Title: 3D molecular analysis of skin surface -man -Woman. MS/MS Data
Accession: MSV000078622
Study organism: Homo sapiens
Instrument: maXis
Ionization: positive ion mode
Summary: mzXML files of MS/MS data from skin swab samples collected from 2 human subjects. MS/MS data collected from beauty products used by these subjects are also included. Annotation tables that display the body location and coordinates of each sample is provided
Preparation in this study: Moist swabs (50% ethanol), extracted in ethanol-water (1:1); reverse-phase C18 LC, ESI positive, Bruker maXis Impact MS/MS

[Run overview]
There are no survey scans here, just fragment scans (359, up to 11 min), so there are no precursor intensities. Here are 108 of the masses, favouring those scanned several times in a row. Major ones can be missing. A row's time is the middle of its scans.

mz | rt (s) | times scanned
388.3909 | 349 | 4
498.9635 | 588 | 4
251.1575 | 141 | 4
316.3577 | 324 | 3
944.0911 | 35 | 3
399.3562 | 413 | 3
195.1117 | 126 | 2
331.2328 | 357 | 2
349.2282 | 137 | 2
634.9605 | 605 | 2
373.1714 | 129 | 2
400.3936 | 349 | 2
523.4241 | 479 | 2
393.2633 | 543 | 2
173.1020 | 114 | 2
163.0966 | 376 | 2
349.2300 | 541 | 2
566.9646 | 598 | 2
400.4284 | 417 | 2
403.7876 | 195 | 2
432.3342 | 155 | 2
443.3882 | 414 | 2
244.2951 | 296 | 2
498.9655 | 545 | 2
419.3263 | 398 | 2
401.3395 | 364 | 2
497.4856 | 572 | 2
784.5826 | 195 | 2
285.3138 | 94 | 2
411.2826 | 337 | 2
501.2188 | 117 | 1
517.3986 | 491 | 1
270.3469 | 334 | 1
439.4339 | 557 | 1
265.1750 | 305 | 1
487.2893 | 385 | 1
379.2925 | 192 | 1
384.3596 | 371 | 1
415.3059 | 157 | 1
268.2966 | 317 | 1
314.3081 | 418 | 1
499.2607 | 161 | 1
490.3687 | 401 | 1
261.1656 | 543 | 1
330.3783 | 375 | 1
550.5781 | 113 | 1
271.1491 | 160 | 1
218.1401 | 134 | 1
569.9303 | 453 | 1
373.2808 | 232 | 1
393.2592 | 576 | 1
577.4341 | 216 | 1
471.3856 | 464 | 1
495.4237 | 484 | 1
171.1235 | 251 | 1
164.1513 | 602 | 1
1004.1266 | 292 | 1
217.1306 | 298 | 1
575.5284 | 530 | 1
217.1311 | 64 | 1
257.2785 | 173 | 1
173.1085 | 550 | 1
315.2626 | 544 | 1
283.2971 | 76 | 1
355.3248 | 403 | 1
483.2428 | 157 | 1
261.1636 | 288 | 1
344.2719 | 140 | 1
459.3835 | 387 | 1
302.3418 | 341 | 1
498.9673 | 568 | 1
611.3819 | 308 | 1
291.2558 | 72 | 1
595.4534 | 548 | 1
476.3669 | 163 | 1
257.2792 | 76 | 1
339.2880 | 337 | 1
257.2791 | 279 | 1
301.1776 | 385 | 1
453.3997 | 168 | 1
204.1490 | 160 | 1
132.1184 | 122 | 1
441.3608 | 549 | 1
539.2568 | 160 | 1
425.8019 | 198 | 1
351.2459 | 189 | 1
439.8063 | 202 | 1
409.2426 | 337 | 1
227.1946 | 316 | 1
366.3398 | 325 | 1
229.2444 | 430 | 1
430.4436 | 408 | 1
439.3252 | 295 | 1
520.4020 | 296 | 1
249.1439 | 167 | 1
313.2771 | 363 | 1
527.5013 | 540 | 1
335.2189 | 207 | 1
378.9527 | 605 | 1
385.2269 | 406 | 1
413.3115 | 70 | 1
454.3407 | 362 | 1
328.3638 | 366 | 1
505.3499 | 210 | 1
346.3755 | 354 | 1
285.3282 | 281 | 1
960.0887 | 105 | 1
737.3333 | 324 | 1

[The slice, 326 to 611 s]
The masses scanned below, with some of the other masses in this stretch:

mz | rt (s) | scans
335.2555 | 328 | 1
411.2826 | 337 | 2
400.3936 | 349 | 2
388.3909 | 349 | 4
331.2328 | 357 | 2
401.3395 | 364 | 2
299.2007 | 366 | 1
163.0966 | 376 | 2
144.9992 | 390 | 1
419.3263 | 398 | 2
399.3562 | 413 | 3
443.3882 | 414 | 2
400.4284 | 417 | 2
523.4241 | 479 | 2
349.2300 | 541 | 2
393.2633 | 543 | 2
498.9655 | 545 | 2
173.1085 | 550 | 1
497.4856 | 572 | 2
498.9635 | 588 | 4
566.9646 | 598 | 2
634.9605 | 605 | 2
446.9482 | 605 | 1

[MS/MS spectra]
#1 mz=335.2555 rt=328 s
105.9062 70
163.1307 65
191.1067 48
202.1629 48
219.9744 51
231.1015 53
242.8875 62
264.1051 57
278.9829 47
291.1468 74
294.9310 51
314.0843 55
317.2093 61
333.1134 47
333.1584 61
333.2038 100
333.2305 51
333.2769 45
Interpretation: Ion formula probably C19H36NaO3+. This ion alone may not settle the call. Some main peaks are unassigned, so the spectrum may be mixed.

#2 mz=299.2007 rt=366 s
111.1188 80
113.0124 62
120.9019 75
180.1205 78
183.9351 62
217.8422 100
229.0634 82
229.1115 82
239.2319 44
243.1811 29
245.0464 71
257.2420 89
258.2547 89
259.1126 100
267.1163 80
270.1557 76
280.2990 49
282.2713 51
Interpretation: Ion formula probably C18H28NaO2+. This ion alone may not settle the call.

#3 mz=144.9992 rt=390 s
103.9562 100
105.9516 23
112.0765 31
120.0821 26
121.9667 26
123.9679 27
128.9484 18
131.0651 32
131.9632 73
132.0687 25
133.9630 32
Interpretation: Reads as inorganic or metal-containing ion.

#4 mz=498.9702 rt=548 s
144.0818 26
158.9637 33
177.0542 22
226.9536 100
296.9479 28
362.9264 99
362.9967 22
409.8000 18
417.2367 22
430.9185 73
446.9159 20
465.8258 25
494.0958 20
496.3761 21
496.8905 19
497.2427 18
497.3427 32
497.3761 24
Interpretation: Reads as inorganic or metal-containing ion.

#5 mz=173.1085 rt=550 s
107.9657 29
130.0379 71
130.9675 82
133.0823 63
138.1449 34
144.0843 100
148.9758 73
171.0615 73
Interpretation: Ion formula probably C11H13N2+.

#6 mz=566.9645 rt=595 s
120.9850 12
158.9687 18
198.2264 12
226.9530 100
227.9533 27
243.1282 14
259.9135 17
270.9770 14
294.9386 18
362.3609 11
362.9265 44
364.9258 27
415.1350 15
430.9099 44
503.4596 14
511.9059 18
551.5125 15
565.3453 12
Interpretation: Reads as inorganic or metal-containing ion.

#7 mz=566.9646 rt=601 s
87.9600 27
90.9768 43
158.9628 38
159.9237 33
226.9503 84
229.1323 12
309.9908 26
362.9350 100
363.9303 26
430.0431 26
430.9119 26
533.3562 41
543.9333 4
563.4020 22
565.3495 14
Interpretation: Reads as inorganic or metal-containing ion.

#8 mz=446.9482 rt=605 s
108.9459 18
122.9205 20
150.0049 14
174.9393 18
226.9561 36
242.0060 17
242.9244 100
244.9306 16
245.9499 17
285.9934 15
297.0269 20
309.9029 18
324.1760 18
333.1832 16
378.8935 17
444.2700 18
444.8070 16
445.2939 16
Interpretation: Reads as inorganic or metal-containing ion.

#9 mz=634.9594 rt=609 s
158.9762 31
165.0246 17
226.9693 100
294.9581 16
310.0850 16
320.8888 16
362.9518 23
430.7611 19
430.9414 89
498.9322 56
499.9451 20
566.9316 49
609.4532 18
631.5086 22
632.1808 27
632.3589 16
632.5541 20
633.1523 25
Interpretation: Reads as inorganic or metal-containing ion.

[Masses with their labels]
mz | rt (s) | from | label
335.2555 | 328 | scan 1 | tentatively C19H36NaO3+ (the spectrum may be mixed)
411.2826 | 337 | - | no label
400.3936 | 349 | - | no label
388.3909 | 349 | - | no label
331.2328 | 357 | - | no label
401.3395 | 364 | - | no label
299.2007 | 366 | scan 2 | tentatively C18H28NaO2+
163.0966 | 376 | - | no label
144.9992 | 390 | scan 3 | probably an inorganic or metal-containing ion
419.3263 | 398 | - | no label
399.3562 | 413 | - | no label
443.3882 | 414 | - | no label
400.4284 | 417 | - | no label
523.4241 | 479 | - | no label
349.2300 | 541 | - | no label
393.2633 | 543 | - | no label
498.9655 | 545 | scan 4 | probably an inorganic or metal-containing ion
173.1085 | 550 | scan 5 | tentatively C11H13N2+
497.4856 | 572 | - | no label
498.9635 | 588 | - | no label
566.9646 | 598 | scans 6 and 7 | probably an inorganic or metal-containing ion
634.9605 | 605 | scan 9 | probably an inorganic or metal-containing ion
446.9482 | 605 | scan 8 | probably an inorganic or metal-containing ion